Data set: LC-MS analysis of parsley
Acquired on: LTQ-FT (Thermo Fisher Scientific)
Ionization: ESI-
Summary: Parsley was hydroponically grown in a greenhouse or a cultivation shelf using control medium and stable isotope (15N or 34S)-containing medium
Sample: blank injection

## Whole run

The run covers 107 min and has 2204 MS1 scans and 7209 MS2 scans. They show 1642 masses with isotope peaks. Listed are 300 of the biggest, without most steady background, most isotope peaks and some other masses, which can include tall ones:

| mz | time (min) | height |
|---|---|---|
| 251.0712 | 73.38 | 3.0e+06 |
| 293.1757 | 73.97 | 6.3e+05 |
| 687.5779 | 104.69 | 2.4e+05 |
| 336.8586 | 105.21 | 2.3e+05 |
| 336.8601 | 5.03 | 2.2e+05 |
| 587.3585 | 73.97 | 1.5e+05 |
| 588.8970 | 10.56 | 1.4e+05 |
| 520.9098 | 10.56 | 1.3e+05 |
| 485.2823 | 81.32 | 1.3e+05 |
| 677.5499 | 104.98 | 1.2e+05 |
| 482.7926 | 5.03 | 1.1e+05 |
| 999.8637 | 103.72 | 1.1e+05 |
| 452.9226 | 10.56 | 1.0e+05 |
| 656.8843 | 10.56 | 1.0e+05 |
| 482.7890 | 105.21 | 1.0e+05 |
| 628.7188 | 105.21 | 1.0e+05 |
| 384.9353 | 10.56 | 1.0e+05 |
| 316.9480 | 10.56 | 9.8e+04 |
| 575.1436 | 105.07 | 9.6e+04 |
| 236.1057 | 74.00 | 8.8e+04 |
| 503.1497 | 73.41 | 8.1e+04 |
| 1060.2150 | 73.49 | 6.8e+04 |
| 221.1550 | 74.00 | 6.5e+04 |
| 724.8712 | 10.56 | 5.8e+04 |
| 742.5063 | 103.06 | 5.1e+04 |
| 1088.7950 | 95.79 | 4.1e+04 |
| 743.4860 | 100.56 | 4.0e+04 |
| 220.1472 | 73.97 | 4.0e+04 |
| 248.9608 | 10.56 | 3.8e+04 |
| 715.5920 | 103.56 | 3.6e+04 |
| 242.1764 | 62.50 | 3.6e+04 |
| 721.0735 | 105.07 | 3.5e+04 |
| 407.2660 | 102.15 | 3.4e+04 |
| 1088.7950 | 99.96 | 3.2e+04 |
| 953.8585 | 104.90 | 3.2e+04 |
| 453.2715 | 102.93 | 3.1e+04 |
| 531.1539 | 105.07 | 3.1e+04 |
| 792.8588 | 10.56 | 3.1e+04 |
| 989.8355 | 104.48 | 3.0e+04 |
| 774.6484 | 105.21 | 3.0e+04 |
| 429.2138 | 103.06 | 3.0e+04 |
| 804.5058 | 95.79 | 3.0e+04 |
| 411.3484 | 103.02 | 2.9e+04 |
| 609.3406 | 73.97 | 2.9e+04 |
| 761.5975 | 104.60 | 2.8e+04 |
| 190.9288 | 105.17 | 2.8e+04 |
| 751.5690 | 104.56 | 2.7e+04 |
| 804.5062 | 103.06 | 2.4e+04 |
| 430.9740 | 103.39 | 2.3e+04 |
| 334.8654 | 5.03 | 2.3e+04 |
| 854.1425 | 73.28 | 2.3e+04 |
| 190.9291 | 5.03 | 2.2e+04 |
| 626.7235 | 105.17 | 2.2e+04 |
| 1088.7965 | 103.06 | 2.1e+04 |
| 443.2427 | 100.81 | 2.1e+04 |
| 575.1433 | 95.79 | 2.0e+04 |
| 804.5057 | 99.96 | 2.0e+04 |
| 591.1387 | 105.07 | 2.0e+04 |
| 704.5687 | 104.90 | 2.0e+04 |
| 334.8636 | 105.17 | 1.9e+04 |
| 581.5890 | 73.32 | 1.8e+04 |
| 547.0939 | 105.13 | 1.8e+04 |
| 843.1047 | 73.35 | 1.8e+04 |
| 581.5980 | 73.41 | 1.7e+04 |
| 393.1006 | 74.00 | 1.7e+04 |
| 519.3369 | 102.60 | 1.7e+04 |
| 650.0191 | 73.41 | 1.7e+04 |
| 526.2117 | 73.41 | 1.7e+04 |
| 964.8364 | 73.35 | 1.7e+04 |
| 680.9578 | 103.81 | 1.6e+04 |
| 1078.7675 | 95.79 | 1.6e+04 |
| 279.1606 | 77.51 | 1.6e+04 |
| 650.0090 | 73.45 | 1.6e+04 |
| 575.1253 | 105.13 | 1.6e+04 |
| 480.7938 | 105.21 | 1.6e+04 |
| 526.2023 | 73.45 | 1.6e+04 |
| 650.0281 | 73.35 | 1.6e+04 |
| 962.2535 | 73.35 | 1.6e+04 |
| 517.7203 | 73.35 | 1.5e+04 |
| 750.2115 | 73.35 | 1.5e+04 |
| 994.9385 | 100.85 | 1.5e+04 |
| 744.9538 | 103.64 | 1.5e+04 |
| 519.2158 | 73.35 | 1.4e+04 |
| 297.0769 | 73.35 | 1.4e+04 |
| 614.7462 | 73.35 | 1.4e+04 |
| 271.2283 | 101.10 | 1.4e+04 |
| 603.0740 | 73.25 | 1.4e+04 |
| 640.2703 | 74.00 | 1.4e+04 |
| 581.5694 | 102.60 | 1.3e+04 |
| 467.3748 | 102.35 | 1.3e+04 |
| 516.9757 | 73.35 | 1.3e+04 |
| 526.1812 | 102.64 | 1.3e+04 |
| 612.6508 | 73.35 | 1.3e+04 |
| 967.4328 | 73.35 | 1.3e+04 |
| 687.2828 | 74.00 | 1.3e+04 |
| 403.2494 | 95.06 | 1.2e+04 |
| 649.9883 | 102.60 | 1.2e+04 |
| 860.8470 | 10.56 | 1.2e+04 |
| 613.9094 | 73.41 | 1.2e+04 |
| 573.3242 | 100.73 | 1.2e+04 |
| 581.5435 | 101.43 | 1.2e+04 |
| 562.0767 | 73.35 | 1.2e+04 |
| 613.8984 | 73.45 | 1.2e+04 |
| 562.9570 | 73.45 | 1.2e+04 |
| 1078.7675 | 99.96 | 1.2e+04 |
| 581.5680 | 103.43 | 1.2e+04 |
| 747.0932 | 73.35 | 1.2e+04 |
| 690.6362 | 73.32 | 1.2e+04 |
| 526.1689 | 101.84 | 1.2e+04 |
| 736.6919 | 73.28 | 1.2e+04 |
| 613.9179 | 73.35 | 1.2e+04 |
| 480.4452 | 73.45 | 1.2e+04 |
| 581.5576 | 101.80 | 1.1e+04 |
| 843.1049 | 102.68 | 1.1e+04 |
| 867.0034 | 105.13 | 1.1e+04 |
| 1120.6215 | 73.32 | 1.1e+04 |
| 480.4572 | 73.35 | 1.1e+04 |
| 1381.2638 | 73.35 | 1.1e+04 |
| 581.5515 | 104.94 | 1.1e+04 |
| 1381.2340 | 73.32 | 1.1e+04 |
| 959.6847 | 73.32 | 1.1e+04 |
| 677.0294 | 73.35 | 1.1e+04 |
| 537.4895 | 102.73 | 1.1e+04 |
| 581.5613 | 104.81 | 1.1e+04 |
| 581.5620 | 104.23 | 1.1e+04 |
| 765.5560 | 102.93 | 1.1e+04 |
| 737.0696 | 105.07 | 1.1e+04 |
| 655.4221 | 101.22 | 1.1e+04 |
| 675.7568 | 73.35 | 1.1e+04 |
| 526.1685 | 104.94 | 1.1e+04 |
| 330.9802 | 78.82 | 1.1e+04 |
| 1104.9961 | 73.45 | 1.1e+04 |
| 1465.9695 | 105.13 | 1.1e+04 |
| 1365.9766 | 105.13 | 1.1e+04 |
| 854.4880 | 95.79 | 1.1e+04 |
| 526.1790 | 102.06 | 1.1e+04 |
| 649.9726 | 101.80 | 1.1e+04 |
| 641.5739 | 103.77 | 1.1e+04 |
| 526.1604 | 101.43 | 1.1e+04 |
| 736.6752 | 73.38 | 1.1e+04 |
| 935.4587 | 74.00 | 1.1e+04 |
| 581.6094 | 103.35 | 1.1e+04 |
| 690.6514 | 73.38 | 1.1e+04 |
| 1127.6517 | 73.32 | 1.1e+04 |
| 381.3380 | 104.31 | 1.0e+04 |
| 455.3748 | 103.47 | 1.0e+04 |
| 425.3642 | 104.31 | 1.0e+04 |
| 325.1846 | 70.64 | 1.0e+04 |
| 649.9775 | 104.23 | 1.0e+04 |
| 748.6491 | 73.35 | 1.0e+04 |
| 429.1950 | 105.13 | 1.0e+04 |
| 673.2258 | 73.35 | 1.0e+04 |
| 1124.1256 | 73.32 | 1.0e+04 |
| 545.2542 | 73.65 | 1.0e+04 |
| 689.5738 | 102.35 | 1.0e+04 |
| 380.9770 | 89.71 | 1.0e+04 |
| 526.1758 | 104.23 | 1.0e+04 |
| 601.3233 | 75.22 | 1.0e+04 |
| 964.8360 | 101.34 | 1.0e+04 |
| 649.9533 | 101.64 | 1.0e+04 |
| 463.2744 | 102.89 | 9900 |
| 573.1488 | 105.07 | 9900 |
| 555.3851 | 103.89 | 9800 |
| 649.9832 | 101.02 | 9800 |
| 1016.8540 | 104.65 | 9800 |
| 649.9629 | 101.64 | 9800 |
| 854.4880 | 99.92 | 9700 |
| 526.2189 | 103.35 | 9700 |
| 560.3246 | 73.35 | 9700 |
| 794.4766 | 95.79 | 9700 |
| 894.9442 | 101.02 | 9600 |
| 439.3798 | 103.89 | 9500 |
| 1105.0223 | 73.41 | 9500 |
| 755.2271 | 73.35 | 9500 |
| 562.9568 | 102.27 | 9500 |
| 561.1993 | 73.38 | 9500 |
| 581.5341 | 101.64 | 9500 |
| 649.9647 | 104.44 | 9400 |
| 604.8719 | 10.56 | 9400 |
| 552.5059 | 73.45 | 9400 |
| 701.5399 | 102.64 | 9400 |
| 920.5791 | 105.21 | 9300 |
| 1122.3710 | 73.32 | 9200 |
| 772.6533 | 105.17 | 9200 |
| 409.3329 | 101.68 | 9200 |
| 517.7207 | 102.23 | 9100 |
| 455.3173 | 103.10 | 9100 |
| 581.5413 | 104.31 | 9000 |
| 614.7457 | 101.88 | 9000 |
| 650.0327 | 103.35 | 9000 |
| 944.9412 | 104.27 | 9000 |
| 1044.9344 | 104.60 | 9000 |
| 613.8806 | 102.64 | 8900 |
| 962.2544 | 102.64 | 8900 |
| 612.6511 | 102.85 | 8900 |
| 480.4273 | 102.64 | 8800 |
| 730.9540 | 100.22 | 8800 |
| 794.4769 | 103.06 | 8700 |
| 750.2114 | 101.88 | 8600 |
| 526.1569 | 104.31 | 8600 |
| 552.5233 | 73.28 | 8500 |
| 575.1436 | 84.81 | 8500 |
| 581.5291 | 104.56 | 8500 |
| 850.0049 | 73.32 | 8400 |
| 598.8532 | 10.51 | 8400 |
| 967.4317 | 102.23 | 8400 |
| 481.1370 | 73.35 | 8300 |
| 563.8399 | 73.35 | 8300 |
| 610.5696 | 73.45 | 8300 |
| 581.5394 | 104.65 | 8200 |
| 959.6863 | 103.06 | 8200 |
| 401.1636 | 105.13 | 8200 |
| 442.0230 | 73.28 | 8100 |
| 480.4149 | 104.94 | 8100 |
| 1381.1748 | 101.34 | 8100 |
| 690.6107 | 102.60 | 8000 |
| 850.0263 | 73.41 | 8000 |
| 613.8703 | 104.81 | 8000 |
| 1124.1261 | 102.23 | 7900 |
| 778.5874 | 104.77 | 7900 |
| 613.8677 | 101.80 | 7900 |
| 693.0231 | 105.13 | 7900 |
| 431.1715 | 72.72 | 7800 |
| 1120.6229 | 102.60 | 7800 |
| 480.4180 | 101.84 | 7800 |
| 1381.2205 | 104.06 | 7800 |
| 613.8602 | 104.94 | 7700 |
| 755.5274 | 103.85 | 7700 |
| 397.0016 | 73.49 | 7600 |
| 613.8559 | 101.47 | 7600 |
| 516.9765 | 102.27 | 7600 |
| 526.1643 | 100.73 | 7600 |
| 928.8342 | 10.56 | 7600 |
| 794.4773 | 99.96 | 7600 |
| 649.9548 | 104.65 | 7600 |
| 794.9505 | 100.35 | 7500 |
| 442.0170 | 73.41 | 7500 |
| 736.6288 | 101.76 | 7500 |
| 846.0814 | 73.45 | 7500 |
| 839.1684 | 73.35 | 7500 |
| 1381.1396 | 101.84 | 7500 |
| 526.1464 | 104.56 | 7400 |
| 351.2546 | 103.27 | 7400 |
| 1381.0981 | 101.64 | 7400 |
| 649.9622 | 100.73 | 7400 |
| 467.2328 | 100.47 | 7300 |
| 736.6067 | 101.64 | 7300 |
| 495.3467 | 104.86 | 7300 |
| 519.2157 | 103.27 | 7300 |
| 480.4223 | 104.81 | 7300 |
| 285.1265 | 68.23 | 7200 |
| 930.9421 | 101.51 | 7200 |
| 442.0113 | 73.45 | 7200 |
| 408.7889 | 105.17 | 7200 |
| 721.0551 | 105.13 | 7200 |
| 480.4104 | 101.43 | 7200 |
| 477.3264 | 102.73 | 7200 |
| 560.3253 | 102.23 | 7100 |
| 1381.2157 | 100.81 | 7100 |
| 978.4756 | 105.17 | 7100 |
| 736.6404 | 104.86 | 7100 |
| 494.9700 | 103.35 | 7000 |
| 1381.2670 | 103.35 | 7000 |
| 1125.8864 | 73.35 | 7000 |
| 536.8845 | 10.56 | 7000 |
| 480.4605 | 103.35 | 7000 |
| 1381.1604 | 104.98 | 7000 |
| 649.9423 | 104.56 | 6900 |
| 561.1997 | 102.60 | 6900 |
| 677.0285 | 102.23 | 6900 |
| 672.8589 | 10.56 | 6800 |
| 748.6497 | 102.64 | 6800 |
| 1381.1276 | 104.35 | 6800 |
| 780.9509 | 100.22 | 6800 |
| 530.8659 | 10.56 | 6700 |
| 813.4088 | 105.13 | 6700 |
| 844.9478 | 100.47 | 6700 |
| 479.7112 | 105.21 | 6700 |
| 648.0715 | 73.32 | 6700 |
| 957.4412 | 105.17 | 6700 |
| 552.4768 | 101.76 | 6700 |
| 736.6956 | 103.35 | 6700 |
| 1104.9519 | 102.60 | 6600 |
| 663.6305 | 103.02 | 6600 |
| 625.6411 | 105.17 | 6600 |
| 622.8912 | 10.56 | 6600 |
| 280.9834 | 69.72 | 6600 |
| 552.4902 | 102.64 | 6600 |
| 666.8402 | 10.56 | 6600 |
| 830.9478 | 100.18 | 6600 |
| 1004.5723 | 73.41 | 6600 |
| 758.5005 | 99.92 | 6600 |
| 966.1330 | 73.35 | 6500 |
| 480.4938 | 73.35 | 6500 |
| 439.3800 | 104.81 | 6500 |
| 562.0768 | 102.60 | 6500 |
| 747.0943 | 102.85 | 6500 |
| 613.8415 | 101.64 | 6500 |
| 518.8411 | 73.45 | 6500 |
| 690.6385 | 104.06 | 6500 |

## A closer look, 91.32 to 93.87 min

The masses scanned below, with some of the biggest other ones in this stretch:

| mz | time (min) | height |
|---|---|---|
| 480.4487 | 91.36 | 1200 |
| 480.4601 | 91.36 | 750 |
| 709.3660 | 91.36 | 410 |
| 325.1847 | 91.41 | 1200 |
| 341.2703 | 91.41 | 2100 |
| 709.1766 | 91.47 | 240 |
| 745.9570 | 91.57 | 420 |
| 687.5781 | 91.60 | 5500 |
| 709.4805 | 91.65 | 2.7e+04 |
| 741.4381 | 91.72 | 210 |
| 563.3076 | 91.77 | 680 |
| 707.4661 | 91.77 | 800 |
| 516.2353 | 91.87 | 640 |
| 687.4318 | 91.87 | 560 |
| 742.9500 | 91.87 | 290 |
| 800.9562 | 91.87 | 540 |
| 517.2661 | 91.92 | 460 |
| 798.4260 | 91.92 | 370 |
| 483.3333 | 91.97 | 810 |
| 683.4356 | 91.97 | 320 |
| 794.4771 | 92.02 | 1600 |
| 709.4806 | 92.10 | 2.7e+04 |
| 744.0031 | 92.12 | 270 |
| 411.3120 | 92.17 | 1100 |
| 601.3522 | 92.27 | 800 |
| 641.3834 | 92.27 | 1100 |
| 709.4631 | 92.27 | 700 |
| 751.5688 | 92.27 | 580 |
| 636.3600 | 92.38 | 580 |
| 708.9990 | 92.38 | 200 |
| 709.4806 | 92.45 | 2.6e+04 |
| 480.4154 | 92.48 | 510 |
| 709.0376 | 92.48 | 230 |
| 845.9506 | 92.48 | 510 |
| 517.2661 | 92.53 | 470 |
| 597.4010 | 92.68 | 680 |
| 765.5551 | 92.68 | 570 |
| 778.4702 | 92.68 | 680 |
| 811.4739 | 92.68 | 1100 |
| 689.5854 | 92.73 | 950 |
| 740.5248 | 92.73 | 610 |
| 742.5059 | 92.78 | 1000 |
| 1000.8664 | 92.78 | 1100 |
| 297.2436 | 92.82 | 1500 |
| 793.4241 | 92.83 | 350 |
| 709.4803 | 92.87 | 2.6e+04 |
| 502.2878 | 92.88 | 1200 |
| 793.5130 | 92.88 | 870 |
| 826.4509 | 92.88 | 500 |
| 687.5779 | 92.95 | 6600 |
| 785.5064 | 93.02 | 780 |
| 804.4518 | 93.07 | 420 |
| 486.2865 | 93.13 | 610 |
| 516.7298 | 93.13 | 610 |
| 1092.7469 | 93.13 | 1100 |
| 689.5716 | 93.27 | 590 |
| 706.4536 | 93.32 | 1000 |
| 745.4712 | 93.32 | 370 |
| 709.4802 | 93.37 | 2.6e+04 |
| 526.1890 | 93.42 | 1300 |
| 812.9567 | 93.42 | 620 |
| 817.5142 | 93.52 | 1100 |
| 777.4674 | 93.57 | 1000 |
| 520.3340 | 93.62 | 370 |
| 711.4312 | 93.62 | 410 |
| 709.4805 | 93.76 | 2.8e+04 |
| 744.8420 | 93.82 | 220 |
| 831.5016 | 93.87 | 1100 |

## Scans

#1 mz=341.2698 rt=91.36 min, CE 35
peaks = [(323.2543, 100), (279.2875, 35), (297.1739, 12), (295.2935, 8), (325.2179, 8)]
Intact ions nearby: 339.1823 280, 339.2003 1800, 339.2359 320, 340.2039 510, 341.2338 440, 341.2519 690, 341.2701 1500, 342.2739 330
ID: Ion formula probably C20H37O4-.

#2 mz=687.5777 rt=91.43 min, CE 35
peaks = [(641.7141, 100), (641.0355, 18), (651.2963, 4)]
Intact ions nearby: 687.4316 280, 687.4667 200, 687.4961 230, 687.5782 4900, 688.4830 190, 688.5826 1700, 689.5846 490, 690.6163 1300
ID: Ion formula probably C40H79O8-. A better scan would help confirm this. Much of the strong signal is not assigned to this ion.

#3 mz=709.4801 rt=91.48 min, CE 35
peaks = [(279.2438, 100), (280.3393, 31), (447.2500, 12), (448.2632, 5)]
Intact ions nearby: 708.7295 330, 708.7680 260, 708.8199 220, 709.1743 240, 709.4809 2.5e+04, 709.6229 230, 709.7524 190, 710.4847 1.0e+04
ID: Ion formula probably C40H70O8P-. A better scan would help confirm this.

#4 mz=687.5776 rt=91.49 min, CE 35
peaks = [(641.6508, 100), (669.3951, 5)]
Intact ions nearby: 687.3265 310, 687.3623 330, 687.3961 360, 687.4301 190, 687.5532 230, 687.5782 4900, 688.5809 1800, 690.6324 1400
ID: Ion formula probably C40H79O8-. A better scan would help confirm this. Much of the strong signal is not assigned to this ion.

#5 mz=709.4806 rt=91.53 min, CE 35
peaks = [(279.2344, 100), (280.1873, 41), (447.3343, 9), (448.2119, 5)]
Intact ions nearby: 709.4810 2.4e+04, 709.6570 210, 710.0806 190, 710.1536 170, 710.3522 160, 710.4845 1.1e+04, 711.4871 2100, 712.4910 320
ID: Ion formula probably C40H70O8P-.

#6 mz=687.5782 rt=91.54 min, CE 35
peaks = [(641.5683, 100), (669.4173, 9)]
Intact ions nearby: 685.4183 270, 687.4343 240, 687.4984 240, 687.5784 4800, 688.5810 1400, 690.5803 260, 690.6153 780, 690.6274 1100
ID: Ion formula probably C40H79O8-. A better scan would help confirm this.

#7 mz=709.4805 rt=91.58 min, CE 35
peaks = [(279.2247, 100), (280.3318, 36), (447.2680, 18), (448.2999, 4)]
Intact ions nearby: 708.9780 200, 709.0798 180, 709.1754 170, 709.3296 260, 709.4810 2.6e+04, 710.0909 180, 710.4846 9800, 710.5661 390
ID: Probably PA 37:4, C40H71O8P, as [M-H]-.
Fragment ions: m/z 447.2680 C26H40O4P-

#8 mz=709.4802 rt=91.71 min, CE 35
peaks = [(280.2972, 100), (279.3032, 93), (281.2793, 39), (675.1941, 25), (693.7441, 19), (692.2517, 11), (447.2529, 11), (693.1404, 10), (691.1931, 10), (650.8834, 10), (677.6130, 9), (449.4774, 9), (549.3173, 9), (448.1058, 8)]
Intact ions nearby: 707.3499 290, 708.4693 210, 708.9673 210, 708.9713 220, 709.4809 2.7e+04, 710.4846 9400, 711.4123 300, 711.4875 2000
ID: Ion formula probably C40H70O8P-. A better scan would help confirm this. Much of the strong signal is not assigned to this ion.

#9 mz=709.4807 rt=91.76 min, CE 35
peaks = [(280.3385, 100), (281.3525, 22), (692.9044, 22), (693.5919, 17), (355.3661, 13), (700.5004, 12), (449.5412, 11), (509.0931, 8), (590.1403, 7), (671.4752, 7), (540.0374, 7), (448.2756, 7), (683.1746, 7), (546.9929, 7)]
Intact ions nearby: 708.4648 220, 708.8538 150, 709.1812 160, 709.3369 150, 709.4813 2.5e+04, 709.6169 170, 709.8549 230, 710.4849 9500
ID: Ion formula probably C40H70O8P-. A better scan would help confirm this. Much of the strong signal is not assigned to this ion.

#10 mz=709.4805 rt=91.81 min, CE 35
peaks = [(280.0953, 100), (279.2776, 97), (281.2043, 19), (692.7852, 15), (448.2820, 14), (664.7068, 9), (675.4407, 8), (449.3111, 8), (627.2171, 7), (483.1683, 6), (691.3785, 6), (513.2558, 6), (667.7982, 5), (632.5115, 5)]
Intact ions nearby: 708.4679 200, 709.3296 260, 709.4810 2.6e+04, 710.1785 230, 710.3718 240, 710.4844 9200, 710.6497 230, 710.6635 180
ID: Ion formula probably C40H70O8P-. A better scan would help confirm this.

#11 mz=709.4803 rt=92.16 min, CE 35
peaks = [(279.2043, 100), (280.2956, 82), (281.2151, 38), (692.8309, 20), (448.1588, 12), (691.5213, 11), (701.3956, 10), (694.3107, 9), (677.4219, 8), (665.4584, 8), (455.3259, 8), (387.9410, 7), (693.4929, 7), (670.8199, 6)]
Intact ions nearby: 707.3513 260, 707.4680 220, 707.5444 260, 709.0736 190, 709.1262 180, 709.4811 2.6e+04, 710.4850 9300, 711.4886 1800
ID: Ion formula probably C40H70O8P-. A better scan would help confirm this. Much of the strong signal is not assigned to this ion.

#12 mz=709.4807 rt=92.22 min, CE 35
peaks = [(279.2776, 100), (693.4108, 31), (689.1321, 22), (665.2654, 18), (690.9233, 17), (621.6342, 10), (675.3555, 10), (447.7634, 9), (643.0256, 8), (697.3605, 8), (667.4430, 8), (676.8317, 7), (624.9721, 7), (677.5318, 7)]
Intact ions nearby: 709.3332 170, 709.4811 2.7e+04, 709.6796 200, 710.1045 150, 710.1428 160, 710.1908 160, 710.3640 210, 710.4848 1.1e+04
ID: Ion formula probably C40H70O8P-. A better scan would help confirm this. Much of the strong signal is not assigned to this ion.

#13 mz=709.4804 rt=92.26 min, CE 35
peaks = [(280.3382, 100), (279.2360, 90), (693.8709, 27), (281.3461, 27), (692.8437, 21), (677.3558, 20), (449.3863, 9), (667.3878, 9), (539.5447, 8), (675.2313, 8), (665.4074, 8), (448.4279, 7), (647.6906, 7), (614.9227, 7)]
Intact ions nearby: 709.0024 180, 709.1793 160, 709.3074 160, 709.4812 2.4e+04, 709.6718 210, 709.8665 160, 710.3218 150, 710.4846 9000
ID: Ion formula probably C40H70O8P-. Much of the strong signal is not assigned to this ion.

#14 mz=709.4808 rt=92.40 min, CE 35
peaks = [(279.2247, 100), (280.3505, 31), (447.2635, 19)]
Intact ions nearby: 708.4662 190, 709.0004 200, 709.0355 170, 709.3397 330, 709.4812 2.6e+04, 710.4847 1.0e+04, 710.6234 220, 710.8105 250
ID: Ion formula probably C40H70O8P-. A better scan would help confirm this.
Chance of each structure for C40H71O8P [M-H]-: CCCCC=CCC=CCCCCCCCC(=O)OCC(COP(=O)(O)OCC)OC(=O)CCCCCCCC=CCC=CCCCCC 6% | CCCCCC=CCC=CCCCCCCCC(=O)OCC(COP(=O)(O)OC)OC(=O)CCCCCCCC=CCC=CCCCCC 4% | none of these 90%

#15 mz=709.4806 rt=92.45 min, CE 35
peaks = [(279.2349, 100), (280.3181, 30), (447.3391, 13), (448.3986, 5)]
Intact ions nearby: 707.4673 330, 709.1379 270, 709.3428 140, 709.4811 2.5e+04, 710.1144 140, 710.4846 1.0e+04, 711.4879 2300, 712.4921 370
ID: Ion formula probably C40H70O8P-.

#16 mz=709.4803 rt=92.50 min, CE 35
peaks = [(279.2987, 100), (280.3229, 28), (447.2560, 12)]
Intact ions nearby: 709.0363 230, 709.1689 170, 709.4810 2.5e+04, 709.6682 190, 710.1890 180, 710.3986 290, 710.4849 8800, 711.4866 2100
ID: Ion formula probably C40H70O8P-. A better scan would help confirm this. Much of the strong signal is not assigned to this ion.

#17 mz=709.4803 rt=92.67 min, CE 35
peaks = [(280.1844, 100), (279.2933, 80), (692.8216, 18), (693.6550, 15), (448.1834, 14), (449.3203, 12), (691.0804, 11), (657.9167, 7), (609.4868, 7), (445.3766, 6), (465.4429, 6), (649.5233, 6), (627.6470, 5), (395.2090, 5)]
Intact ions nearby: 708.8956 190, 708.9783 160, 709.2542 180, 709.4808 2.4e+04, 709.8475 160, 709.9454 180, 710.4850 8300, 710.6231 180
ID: Candidate ion formulas, none certain: C42H65N2O7-, score 0.24. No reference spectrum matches.

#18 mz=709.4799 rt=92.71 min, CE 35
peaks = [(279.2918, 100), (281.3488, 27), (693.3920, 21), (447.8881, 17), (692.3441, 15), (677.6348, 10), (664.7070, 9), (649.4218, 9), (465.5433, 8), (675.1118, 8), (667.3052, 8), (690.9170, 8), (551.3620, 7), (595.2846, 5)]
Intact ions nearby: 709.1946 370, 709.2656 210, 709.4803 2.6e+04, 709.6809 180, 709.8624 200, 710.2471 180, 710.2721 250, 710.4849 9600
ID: Ion formula probably C40H70O8P-. A better scan would help confirm this. Much of the strong signal is not assigned to this ion.

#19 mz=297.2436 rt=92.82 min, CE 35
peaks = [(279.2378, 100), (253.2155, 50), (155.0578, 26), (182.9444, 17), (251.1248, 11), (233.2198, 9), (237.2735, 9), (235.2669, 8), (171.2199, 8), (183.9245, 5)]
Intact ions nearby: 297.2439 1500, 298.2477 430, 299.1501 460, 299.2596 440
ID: Ion C18H33O3-, likely [M-H]- of C18H34O3; structure open. Much of the strong signal is not assigned to this ion.

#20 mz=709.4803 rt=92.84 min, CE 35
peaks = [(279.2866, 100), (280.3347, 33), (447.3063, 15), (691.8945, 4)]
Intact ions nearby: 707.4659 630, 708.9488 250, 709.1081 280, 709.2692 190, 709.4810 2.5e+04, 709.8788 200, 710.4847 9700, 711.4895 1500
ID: Ion formula probably C40H70O8P-. A better scan would help confirm this. Much of the strong signal is not assigned to this ion.

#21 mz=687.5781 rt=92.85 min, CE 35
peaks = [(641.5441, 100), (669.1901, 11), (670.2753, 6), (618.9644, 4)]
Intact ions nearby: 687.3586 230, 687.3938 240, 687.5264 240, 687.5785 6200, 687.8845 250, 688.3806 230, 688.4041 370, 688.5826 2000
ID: Ion formula probably C40H79O8-. Much of the strong signal is not assigned to this ion.

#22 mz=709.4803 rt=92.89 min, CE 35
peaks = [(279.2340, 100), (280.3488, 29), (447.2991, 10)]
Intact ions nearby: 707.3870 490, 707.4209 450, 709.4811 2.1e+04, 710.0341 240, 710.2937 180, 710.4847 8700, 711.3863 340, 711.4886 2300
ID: Ion C40H70O8P-, likely [M-H]- of C40H71O8P; structure open. Class: Glycerophospholipids.
Fragment ions: m/z 279.2340 C18H31O2-

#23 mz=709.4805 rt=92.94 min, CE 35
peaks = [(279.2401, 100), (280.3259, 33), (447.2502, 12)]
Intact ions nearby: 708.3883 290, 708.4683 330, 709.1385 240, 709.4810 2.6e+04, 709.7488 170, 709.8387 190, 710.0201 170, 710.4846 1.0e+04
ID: Ion formula probably C40H70O8P-. A better scan would help confirm this. Much of the strong signal is not assigned to this ion.

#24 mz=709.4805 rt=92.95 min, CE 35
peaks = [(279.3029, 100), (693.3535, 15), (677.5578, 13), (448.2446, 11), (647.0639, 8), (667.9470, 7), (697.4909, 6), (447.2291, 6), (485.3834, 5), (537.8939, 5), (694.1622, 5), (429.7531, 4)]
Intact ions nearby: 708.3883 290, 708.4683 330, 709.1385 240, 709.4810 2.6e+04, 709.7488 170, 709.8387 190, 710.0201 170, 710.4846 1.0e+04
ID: Ion formula probably C40H70O8P-. A better scan would help confirm this. Much of the strong signal is not assigned to this ion.

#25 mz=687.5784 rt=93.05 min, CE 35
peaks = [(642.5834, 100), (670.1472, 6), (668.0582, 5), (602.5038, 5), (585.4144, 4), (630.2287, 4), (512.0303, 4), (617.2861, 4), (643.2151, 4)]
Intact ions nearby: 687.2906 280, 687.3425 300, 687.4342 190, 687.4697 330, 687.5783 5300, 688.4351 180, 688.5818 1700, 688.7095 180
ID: Candidate ion formulas, none certain: C40H79O8-, score 0.16. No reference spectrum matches.

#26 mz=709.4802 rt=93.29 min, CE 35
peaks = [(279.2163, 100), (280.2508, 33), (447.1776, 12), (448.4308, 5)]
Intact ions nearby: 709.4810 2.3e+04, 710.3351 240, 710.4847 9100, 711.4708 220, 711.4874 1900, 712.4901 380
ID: Ion formula probably C40H70O8P-. A better scan would help confirm this.

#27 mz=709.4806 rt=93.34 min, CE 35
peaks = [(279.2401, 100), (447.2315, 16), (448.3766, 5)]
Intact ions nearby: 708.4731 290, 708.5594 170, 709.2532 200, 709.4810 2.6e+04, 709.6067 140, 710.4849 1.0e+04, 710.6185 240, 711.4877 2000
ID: Ion formula probably C40H70O8P-. A better scan would help confirm this. Much of the strong signal is not assigned to this ion.

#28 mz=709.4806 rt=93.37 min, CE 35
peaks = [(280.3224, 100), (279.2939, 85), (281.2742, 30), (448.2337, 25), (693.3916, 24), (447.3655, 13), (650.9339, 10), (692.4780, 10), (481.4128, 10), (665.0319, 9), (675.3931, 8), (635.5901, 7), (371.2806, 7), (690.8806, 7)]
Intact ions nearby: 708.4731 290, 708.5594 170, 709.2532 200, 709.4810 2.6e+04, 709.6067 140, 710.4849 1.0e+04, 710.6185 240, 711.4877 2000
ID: Ion formula probably C40H70O8P-. A better scan would help confirm this. Much of the strong signal is not assigned to this ion.

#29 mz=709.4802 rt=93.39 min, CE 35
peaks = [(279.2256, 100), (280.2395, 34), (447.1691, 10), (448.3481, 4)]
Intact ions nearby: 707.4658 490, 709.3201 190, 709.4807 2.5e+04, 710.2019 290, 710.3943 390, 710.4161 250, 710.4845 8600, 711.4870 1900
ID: [M-H]- of C40H71O8P; a weak lead is CCCCCC=CCC=CCCCCCCCC(=O)OCC(COP(=O)(O)OC)OC(=O)CCCCCCCC=CCC=CCCCCC or something close to it.

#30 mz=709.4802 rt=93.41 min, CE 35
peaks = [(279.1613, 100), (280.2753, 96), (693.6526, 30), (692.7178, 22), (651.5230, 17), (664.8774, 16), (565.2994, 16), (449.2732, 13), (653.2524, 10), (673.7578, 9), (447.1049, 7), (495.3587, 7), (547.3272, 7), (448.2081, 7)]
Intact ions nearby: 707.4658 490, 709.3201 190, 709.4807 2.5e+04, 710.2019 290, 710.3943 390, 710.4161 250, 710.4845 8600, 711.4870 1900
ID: Ion formula probably C40H70O8P-. A better scan would help confirm this.

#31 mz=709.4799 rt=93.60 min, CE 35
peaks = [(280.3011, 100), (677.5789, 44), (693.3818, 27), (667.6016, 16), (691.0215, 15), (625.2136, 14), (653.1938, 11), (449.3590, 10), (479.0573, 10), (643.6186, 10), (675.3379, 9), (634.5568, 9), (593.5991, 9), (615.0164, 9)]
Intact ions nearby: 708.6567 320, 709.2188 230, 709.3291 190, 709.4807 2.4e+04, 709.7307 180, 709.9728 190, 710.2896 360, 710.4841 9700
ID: Ion formula probably C40H70O8P-. A better scan would help confirm this. Much of the strong signal is not assigned to this ion.

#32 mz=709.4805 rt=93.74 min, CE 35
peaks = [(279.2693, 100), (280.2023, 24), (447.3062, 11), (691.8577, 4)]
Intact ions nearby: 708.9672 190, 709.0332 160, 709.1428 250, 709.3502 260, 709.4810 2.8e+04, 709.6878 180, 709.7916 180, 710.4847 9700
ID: Ion C40H70O8P-, likely [M-H]- of C40H71O8P; structure open. Class: Glycerophospholipids. A better scan would help confirm this.
Fragment ions: m/z 279.2693 C19H35O-

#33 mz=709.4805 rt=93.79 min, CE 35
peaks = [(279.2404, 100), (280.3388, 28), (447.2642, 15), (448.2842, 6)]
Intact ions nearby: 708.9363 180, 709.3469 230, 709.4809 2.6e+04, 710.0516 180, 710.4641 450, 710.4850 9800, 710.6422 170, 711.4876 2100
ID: Ion formula probably C40H70O8P-. A better scan would help confirm this. Much of the strong signal is not assigned to this ion.

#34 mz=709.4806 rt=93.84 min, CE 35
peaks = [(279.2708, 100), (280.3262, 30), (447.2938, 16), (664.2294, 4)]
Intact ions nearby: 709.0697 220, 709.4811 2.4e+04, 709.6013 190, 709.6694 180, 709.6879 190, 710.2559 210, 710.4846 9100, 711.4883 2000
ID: Ion formula probably C40H70O8P-. A better scan would help confirm this.

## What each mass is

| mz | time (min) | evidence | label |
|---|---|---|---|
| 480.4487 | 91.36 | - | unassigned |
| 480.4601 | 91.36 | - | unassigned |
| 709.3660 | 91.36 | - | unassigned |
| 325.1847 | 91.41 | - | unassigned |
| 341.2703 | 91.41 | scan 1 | tentatively C20H37O4- |
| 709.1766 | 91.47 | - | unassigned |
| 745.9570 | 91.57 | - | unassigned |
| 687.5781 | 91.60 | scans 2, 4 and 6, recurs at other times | tentatively C40H79O8- (the spectrum may be mixed) (perhaps background, or a peak's tail) |
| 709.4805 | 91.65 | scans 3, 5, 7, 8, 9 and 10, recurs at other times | likely PA 37:4, C40H71O8P [M-H]- (perhaps background, or a peak's tail) |
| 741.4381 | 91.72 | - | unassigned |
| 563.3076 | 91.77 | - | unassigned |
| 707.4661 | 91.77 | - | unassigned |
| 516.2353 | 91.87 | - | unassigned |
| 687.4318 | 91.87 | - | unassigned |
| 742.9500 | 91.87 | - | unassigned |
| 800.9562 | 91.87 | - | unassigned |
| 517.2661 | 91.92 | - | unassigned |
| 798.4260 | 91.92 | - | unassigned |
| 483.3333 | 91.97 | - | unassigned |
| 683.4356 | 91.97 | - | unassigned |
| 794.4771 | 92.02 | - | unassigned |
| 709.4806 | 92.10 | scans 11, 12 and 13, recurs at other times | tentatively C40H70O8P- (the spectrum may be mixed) (perhaps background, or a peak's tail) |
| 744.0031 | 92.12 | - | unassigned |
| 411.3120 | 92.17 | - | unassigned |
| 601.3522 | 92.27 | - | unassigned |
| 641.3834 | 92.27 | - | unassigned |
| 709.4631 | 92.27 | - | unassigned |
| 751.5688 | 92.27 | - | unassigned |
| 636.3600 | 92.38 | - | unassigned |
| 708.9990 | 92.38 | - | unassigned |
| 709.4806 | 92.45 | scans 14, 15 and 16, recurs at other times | tentatively C40H70O8P- (perhaps background, or a peak's tail) |
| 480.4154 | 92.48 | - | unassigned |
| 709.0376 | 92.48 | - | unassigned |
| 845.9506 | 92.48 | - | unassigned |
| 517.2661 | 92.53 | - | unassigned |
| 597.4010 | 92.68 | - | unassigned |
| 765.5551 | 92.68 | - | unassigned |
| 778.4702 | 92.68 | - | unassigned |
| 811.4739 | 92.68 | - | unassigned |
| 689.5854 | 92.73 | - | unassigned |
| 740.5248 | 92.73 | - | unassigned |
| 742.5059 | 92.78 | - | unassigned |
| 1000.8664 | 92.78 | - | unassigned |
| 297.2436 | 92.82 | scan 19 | probably C18H34O3 [M-H]- (the spectrum may be mixed) |
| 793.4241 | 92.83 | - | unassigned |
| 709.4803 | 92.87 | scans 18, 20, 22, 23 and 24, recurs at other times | probably C40H71O8P [M-H]- (perhaps background, or a peak's tail) |
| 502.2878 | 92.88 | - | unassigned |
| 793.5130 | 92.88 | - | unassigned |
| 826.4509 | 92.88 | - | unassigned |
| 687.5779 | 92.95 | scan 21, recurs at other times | tentatively C40H79O8- (the spectrum may be mixed) (perhaps background, or a peak's tail) |
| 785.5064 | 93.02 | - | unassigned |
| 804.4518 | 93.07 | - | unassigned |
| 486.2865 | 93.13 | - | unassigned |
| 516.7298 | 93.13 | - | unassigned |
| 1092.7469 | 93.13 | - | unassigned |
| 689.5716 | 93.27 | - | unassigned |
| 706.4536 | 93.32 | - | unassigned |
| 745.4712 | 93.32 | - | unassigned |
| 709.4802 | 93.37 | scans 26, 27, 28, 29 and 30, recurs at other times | tentatively CCCCCC=CCC=CCCCCCCCC(=O)OCC(COP(=O)(O)OC)OC(=O)CCCCCCCC=CCC=CCCCCC or an isomer, C40H71O8P [M-H]- (perhaps background, or a peak's tail) |
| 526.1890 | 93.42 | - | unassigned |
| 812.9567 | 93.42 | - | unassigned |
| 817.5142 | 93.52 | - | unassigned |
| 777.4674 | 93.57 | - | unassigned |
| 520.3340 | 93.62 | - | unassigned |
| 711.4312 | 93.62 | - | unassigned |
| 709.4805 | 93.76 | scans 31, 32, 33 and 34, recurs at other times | probably C40H71O8P [M-H]- (perhaps background, or a peak's tail) |
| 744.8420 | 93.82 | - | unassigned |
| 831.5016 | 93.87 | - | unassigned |